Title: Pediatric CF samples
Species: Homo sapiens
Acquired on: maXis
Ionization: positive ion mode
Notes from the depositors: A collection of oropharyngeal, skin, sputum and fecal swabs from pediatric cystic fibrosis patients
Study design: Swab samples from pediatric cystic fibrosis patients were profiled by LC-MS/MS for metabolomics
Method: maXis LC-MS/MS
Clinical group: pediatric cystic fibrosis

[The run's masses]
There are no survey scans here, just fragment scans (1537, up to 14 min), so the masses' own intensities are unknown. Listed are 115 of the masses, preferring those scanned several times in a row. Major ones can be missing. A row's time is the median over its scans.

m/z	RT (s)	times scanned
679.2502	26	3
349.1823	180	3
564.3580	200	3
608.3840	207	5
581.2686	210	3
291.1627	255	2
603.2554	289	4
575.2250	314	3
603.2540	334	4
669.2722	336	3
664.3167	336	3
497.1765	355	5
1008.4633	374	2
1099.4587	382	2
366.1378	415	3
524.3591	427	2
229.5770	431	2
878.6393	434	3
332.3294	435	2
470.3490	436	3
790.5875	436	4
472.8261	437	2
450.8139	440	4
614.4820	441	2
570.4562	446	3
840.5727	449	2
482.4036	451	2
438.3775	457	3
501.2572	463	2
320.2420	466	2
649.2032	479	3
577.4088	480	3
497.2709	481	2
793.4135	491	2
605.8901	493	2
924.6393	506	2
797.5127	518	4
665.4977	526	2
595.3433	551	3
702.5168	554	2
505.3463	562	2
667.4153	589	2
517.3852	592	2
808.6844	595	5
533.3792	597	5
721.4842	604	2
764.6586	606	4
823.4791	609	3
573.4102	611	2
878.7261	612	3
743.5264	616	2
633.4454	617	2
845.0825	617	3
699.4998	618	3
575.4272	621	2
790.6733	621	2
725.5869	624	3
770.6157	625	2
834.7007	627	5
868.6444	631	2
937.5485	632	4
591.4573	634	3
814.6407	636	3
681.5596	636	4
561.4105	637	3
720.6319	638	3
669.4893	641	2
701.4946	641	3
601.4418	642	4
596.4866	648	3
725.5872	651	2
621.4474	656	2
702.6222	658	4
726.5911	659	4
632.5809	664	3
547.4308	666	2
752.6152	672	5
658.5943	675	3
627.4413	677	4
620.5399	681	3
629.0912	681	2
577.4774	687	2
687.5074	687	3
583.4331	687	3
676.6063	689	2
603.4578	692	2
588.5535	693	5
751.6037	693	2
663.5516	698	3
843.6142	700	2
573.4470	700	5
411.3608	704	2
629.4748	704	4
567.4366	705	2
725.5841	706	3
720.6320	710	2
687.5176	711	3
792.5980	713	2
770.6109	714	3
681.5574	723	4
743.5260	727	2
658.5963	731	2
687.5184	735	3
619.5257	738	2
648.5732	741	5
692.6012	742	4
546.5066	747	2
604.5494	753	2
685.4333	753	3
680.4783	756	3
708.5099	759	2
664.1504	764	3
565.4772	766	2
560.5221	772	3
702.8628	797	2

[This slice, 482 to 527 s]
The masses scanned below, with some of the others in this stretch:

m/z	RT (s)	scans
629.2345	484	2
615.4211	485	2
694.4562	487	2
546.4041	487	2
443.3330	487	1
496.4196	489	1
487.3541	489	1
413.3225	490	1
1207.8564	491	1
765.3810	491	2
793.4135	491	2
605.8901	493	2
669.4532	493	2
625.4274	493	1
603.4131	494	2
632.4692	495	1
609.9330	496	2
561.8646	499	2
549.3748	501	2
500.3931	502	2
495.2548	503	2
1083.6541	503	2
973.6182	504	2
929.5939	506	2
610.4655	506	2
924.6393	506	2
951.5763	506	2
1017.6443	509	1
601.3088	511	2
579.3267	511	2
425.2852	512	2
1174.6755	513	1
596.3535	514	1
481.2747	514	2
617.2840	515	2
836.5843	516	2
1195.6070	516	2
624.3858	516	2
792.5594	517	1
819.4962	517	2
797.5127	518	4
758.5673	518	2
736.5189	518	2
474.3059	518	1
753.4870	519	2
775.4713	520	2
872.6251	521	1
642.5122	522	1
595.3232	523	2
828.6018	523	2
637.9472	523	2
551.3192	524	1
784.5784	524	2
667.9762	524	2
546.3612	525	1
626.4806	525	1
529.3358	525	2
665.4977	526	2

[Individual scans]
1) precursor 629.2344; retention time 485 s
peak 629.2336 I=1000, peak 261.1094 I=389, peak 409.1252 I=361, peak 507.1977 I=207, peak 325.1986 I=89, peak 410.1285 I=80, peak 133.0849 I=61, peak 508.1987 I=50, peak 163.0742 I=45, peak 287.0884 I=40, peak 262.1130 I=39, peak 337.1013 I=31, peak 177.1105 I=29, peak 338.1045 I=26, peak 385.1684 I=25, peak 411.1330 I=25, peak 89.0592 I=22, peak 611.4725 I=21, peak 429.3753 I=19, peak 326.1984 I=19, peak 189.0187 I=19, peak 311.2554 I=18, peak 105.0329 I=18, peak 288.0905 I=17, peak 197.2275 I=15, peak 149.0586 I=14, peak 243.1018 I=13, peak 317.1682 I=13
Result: Tentative composition C34H38NaO10+. Estimated probability 0.65.
Fragment ions: 105.0329 C7H5O+ | 163.0742 C10H11O2+ | 261.1094 C13H18NaO4+ | 287.0884 C14H16NaO5+ | 629.2336 C34H38NaO10+ precursor

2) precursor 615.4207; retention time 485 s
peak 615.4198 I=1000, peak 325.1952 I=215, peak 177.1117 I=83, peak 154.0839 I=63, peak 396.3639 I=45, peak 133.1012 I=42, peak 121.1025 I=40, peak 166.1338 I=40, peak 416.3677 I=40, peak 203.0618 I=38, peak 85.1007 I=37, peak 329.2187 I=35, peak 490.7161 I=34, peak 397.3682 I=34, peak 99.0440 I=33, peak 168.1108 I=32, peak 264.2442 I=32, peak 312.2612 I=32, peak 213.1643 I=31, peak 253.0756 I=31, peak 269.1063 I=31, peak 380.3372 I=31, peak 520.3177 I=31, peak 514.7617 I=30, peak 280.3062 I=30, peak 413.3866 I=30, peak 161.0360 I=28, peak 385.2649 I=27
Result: Tentative composition C35H60NaO7+. This scan alone may not settle the call.

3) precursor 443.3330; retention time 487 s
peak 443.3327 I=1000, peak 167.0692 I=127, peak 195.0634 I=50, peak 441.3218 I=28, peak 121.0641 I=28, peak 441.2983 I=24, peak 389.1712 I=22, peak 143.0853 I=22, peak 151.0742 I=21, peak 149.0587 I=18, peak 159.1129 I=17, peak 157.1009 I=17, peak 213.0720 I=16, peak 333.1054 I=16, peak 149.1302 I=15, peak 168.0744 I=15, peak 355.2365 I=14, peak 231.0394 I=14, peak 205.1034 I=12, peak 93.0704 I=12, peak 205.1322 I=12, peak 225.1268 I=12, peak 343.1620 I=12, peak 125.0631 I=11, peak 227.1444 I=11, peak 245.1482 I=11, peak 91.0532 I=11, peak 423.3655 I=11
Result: Fragments with one fitting formula: 157.1009 C12H13+, 143.0853 C11H11+, 93.0704 C7H9+, 91.0532 C7H7+. No formula scored well. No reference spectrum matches.

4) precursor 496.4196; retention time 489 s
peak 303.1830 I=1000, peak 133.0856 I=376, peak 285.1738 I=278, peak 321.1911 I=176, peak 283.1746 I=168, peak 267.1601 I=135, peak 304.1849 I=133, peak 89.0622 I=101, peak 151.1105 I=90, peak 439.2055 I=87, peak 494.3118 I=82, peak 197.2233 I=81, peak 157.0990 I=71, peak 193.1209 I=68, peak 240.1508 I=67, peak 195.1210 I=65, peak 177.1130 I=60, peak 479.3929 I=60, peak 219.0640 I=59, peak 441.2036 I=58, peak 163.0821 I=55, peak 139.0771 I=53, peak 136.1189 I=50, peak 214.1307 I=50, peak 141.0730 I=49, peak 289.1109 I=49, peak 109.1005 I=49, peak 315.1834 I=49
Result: C26H58NO7+; most likely C26H54O7 as [M+NH4]+. No structure assigned. Much of the strong signal is not assigned to this ion.

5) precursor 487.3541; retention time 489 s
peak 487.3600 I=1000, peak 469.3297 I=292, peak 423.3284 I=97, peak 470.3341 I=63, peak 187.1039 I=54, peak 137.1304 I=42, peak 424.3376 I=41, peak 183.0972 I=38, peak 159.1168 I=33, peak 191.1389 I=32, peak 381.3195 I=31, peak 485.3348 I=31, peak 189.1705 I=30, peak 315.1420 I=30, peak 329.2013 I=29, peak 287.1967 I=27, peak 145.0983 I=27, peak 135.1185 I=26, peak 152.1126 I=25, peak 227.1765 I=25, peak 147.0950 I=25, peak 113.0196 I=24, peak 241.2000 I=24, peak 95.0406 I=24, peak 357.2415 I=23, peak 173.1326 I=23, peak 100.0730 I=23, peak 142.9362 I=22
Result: Fragments with one fitting formula: 173.1326 C13H17+, 159.1168 C12H15+. No formula scored well. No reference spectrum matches.

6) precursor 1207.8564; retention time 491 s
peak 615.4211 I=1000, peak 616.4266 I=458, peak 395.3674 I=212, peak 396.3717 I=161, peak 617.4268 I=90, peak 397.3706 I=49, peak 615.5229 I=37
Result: Tentative composition C70H120NaO14+. This ion alone may not settle the call. Much of the strong signal is not assigned to this ion.

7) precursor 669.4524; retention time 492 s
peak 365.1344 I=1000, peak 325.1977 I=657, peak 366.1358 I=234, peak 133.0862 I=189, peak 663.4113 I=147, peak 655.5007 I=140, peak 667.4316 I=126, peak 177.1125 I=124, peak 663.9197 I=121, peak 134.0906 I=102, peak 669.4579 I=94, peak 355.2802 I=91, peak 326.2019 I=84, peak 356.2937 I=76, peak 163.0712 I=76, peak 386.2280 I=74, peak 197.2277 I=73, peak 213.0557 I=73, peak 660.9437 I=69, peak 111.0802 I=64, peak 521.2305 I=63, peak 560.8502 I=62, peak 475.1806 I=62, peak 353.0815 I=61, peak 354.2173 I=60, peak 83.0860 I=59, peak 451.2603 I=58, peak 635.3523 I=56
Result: Fragments with one fitting formula: 133.0862 C6H13O3+, 111.0802 C7H11O+, 83.0860 C6H11+. Often a marker: 133.0862 (polyethylene glycol unit); isomers are possible. No formula scored well. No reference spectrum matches.

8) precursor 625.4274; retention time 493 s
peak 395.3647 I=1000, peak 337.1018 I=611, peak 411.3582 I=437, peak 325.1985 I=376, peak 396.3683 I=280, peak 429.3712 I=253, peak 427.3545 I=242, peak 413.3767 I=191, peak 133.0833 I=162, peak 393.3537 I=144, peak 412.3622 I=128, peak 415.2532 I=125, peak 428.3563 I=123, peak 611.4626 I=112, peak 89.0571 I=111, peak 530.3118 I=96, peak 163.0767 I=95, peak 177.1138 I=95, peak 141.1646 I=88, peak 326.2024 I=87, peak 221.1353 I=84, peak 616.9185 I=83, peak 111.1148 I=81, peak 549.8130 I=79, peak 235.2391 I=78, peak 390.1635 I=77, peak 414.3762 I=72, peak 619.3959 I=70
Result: Tentative composition C35H61O9+. This scan alone may not settle the call.

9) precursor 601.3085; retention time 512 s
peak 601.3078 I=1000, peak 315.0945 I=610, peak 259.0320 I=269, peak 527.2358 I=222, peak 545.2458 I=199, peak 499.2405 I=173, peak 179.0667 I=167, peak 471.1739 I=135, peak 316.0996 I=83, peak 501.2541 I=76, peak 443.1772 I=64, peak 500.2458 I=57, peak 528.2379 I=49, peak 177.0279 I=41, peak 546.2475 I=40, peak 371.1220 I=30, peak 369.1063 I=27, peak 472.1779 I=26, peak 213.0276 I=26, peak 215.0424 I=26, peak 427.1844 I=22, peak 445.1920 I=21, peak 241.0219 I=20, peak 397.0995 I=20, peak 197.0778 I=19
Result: C28H51NaO10P+; most likely C28H51O10P as [M+Na]+. No structure assigned. Estimated probability 0.85.
Fragment ions: 177.0279 C4H11NaO4P+ | 179.0667 C8H12NaO3+ | 213.0276 C7H11NaO4P+ | 315.0945 C12H21NaO6P+ | 369.1063 C15H23NaO7P+ | 371.1220 C15H25NaO7P+ | 443.1772 C19H33NaO8P+ (C9H18O2 lost) | 471.1739 C20H33NaO9P+ (C8H18O lost) | 499.2405 C23H41NaO8P+ (C5H10O2 lost) | 527.2358 C24H41NaO9P+ (C4H10O lost) | 545.2458 C24H43NaO10P+ (C4H8 lost) | 601.3078 C28H51NaO10P+ precursor

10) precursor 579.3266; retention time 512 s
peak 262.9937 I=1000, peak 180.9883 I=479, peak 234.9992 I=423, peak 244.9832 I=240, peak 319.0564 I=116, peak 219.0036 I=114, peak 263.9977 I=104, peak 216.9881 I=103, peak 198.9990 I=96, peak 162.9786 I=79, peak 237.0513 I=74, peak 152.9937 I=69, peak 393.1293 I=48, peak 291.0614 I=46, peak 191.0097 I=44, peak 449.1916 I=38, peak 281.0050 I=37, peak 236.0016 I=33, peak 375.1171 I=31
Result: Elutes with scan 9, and together they fit one molecule, C28H51O10P, as [M+Na]+ there and [M+H]+ here. So this ion is probably C28H52O10P+.
Fragment ions: 152.9937 C3H6O5P+ | 162.9786 C4H4O5P+ | 180.9883 C4H6O6P+ | 191.0097 C6H8O5P+ | 198.9990 C4H8O7P+ | 216.9881 C7H6O6P+ | 219.0036 C7H8O6P+ | 234.9992 C7H8O7P+ | 237.0513 C8H14O6P+ | 244.9832 C8H6O7P+ | 262.9937 C8H8O8P+ | 291.0614 C11H16O7P+ | 393.1293 C16H26O9P+ (C12H26O lost)

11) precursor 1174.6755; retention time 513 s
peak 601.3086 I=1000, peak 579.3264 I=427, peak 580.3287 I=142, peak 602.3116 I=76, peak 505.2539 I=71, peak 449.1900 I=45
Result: Appears at about the same time as scan 9, and together they fit one molecule, C28H51O10P, as [M+Na]+ there and [2M+NH4]+ here. That would make the ion C56H106NO20P2+.

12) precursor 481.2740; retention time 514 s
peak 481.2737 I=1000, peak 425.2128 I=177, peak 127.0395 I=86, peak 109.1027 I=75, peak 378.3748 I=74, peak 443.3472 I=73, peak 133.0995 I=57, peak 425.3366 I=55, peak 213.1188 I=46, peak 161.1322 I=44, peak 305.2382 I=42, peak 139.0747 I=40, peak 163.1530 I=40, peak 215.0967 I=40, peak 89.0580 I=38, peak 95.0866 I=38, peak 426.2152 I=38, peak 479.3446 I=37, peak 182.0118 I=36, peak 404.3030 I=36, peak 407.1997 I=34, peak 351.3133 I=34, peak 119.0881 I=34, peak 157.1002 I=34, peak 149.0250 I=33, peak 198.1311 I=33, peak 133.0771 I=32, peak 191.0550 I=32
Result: Tentative composition C24H42NaO8+. This ion alone may not settle the call.

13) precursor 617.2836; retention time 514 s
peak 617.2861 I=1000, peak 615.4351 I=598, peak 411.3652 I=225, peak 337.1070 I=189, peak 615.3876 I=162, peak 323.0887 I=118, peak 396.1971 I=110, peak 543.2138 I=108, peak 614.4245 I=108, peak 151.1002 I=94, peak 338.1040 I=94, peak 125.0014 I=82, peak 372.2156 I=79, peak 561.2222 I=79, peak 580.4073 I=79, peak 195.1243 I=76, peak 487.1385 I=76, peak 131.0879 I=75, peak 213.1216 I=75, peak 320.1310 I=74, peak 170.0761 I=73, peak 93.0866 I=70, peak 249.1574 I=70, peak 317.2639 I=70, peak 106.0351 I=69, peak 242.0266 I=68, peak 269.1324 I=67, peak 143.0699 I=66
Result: Appears at about the same time as scan 9, and the two masses fit one molecule, C28H51O10P, as [M+Na]+ there and [M+K]+ here. Without that clue: Neutral losses: C4H8 to 561.2222. Fragments with one fitting formula: 143.0699 C7H11O3+. No formula scored well. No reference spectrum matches.

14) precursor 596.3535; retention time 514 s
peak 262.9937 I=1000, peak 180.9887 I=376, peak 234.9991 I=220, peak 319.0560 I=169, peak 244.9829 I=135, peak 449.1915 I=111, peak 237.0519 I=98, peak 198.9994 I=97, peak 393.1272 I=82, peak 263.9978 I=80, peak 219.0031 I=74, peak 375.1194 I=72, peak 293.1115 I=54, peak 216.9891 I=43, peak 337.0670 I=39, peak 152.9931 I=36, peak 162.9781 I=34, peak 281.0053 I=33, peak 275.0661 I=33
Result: Comes out with scan 9, and the two masses fit one molecule, C28H51O10P, as [M+Na]+ there and [M+NH4]+ here. So this ion is probably C28H55NO10P+.
Fragment ions: 180.9887 C4H6O6P+ | 198.9994 C4H8O7P+ | 216.9891 C7H6O6P+ | 234.9991 C7H8O7P+ | 237.0519 C8H14O6P+ | 244.9829 C8H6O7P+ | 262.9937 C8H8O8P+ | 319.0560 C12H16O8P+

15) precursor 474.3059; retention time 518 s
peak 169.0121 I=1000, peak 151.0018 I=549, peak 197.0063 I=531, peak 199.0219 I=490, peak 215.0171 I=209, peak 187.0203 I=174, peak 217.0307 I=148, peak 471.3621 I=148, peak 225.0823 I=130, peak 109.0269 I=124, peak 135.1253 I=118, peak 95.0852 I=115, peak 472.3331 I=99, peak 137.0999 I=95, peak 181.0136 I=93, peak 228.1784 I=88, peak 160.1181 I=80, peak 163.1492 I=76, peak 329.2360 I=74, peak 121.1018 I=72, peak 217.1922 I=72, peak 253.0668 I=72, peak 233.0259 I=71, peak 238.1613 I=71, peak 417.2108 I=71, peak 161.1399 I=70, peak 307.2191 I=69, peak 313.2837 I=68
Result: Tentative composition C24H44NO8+. This scan alone may not settle the call. Estimated probability 0.87.
Fragment ions: 95.0852 C7H11+ | 121.1018 C9H13+ | 169.0121 C7H5O5+ | 181.0136 C8H5O5+ | 215.0171 C8H7O7+

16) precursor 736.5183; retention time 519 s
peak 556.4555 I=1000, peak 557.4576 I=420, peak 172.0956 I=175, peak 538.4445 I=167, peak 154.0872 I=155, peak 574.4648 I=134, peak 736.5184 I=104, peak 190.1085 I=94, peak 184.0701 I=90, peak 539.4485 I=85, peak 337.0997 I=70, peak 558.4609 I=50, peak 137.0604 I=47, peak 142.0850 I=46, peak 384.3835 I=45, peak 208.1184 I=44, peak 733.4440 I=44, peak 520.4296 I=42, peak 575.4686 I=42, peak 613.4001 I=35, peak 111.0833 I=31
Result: C38H74NO12+; most likely C38H73NO12 as [M+H]+. No structure assigned. Estimated probability 0.79.
Fragment ions: 142.0850 C7H12NO2+ | 172.0956 C8H14NO3+ | 208.1184 C8H18NO5+ | 384.3835 C24H50NO2+ | 538.4445 C32H60NO5+ (C6H14O7 lost) | 556.4555 C32H62NO6+ (C6H12O6 lost) | 574.4648 C32H64NO7+ (C6H10O5 lost) | 736.5184 C38H74NO12+ precursor
Ranked candidates for C38H73NO12 [M+H]+: CCCCCCCCCCCCCCCCCCCCCCC(O)C(=O)NC(COC1OC(CO)C(O)C(O)C1O)C(O)C(O)CCCC(=O)O (in silico) (0.13) | other (0.87)

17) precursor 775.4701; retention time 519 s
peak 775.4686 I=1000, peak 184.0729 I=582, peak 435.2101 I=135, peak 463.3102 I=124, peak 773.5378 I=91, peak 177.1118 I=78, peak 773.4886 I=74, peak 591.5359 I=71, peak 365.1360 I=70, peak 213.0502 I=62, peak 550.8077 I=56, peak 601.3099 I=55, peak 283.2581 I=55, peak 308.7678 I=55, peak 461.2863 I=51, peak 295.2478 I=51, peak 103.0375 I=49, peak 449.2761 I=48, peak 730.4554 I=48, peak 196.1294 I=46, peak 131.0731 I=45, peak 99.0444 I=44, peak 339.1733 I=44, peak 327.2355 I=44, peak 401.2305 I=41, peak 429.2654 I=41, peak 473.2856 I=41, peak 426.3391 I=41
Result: Fragments with one fitting formula: 99.0444 C5H7O2+. No formula scored well. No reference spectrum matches.

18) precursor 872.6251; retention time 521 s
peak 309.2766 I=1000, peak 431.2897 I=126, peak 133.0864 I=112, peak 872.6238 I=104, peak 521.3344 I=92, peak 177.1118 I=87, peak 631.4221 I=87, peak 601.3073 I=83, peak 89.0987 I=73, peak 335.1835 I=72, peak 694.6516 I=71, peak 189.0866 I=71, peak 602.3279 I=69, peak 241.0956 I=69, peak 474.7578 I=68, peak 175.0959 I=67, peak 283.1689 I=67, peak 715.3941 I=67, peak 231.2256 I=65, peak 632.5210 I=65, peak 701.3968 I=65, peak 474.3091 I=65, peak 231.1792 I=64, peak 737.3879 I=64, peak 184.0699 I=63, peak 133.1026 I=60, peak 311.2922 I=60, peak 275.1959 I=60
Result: C44H90NO15+; most likely C44H86O15 as [M+NH4]+. No structure assigned. This scan alone may not settle the call. Estimated probability 0.75.
Fragment ions: 133.0864 C6H13O3+ | 175.0959 C8H15O4+ | 177.1118 C8H17O4+ | 283.1689 C19H23O2+ | 309.2766 C20H37O2+ | 311.2922 C20H39O2+ | 335.1835 C19H27O5+ | 631.4221 C30H63O13+ | 872.6238 C44H90NO15+ precursor
Ranked candidates for C44H86O15 [M+NH4]+: CCCCCCCCC=CCCCCCCCC(=O)OCCOCCOCCOCCOCCOCCOCCOCCOCCOCCOCCOCCOCCO (in silico) (0.14) | other (0.86)

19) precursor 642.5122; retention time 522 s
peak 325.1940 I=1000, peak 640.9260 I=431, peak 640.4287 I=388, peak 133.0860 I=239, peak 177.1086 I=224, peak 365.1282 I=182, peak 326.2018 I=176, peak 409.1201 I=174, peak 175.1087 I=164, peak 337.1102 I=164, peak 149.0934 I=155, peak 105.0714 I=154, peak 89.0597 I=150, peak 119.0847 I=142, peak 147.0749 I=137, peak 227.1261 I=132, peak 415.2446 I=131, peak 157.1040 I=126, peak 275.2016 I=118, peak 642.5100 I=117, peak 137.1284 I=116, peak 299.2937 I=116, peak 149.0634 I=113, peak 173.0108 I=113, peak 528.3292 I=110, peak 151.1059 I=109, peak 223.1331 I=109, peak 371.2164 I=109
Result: The ion is C33H72NO10+. This scan alone may not settle the call.

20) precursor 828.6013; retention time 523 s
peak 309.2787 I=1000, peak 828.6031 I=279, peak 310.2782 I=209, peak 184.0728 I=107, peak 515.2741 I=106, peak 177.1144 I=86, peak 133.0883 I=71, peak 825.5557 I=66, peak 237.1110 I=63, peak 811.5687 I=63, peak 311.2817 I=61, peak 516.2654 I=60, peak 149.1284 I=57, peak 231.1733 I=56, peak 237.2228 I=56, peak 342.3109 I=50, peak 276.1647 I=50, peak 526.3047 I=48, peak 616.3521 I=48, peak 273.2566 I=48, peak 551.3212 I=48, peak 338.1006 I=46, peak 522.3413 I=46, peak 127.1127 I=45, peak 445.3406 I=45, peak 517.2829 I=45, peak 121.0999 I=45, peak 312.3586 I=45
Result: Tentatively CCCCCCCCC=CCCCCCCCC(=O)OCCOCCOCCOCCOCCOCCOCCOCCOCCOCCOCCOCCO or a related isomer (C42H82O14, [M+NH4]+). This scan alone may not settle the call. Estimated probability 0.52.
Fragment ions: 121.0999 C9H13+ | 231.1733 C16H23O+ | 237.1110 C13H17O4+ | 273.2566 C20H33+ | 309.2787 C20H37O2+ | 516.2654 C21H42NO13+ | 517.2829 C22H45O13+ | 616.3521 C27H54NO14+ | 828.6031 C42H86NO14+ precursor

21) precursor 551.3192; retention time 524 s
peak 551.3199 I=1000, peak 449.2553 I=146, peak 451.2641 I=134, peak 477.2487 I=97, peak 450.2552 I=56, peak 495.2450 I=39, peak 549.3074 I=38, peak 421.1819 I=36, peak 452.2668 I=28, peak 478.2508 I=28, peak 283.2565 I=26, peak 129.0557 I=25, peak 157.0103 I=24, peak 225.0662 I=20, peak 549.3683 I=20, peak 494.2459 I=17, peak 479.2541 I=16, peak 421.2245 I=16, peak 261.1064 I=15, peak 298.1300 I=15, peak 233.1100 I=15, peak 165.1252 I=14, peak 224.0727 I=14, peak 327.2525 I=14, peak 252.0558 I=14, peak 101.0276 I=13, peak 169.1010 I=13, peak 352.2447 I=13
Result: Tentative composition C28H48NaO9+. This ion alone may not settle the call.

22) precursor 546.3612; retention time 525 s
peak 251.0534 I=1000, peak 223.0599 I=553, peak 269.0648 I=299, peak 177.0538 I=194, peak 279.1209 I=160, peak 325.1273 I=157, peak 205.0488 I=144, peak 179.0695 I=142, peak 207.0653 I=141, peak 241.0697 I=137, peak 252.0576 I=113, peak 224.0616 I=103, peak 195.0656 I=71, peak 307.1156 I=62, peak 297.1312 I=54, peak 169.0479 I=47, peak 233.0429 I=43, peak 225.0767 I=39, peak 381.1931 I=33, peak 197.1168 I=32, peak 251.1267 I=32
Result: C28H52NO9+; most likely C28H48O9 as [M+NH4]+. No structure assigned. Estimated probability 0.87.
Fragment ions: 177.0538 C10H9O3+ | 179.0695 C10H11O3+ | 195.0656 C10H11O4+ | 205.0488 C11H9O4+ | 207.0653 C11H11O4+ | 223.0599 C11H11O5+ | 233.0429 C12H9O5+ | 241.0697 C11H13O6+ | 251.0534 C12H11O6+ | 269.0648 C12H13O7+ | 279.1209 C15H19O5+ | 297.1312 C15H21O6+

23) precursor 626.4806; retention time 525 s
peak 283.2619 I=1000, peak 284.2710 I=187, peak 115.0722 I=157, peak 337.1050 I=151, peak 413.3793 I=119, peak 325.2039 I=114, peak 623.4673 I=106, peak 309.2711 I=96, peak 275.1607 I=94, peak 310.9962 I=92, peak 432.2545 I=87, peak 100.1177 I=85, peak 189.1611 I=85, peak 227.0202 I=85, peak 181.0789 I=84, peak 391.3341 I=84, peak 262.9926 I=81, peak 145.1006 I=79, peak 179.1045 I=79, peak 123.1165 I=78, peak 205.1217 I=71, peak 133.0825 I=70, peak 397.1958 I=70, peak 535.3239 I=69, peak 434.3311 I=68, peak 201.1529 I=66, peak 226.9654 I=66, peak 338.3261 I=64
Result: Likely CCCCCCCCCCCCCCCC(=O)OCCOCCOCCOCCOCCOCCOCCOCCO or a close isomer (C32H64O10, [M+NH4]+). This scan alone may not settle the call. Estimated probability 0.71.
Fragment ions: 123.1165 C9H15+ | 145.1006 C11H13+ | 205.1217 C13H17O2+ | 283.2619 C18H35O2+

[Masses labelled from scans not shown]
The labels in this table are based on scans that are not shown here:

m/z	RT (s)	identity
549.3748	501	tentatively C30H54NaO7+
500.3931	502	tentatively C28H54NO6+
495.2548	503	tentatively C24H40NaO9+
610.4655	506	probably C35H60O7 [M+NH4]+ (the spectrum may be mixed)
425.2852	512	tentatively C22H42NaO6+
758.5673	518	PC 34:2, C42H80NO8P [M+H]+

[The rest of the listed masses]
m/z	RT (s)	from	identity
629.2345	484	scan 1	tentatively C34H38NaO10+
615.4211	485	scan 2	tentatively C35H60NaO7+
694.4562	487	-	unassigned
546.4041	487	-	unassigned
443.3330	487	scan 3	unassigned
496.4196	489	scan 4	probably C26H54O7 [M+NH4]+ (the spectrum may be mixed)
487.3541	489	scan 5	unassigned
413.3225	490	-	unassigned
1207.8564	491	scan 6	tentatively C70H120NaO14+ (the spectrum may be mixed)
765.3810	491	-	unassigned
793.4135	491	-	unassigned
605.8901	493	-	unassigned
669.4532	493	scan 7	unassigned
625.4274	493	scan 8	tentatively C35H61O9+
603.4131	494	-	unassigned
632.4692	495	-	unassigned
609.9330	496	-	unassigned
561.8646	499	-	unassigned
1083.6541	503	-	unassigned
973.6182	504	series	probably an ethoxylated polymer, one of a series with steps of C2H4O
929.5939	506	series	probably an ethoxylated polymer, one of a series with steps of C2H4O
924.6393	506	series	probably an ethoxylated polymer, one of a series with steps of C2H4O
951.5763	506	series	probably an ethoxylated polymer, one of a series with steps of C2H4O
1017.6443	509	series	probably an ethoxylated polymer, one of a series with steps of C2H4O
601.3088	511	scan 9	probably C28H51O10P [M+Na]+
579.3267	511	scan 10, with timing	probably [M+H]+ of the molecule that gives 601.3088 (C28H51O10P)
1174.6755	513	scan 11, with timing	probably [2M+NH4]+ of the molecule that gives 601.3088 (C28H51O10P)
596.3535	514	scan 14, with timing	probably [M+NH4]+ of the molecule that gives 601.3088 (C28H51O10P)
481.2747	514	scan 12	tentatively C24H42NaO8+
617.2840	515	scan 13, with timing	probably [M+K]+ of the molecule that gives 601.3088 (C28H51O10P)
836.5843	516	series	probably an ethoxylated polymer, one of a series with steps of C2H4O
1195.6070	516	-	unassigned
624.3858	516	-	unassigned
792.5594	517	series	probably an ethoxylated polymer, one of a series with steps of C2H4O
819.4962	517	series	probably an ethoxylated polymer, one of a series with steps of C2H4O
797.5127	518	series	probably an ethoxylated polymer, one of a series with steps of C2H4O
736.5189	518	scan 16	probably C38H73NO12 [M+H]+
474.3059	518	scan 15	tentatively C24H44NO8+
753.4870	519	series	probably an ethoxylated polymer, one of a series with steps of C2H4O
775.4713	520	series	probably an ethoxylated polymer, one of a series with steps of C2H4O
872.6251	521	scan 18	probably C44H86O15 [M+NH4]+
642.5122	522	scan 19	probably C33H72NO10+
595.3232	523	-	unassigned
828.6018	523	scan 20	tentatively CCCCCCCCC=CCCCCCCCC(=O)OCCOCCOCCOCCOCCOCCOCCOCCOCCOCCOCCOCCO or an isomer, C42H82O14 [M+NH4]+, usually a lab contaminant
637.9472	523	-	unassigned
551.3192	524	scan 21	tentatively C28H48NaO9+
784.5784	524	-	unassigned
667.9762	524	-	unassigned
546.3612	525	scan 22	probably C28H48O9 [M+NH4]+
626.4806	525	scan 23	likely CCCCCCCCCCCCCCCC(=O)OCCOCCOCCOCCOCCOCCOCCOCCO or an isomer, C32H64O10 [M+NH4]+, usually a lab contaminant
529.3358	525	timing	probably [M+H]+ of the molecule that gives 546.3612 (C28H48O9)
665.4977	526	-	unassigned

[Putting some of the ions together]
- At 511 s, 5 masses probably come from one molecule, C28H51O10P: 601.3088 [M+Na]+, 579.3267 [M+H]+, 596.3535 [M+NH4]+, 617.2840 [M+K]+ and 1174.6755 [2M+NH4]+.
- At 525 s, 2 masses probably come from one molecule, C28H48O9: 546.3612 [M+NH4]+ and 529.3358 [M+H]+.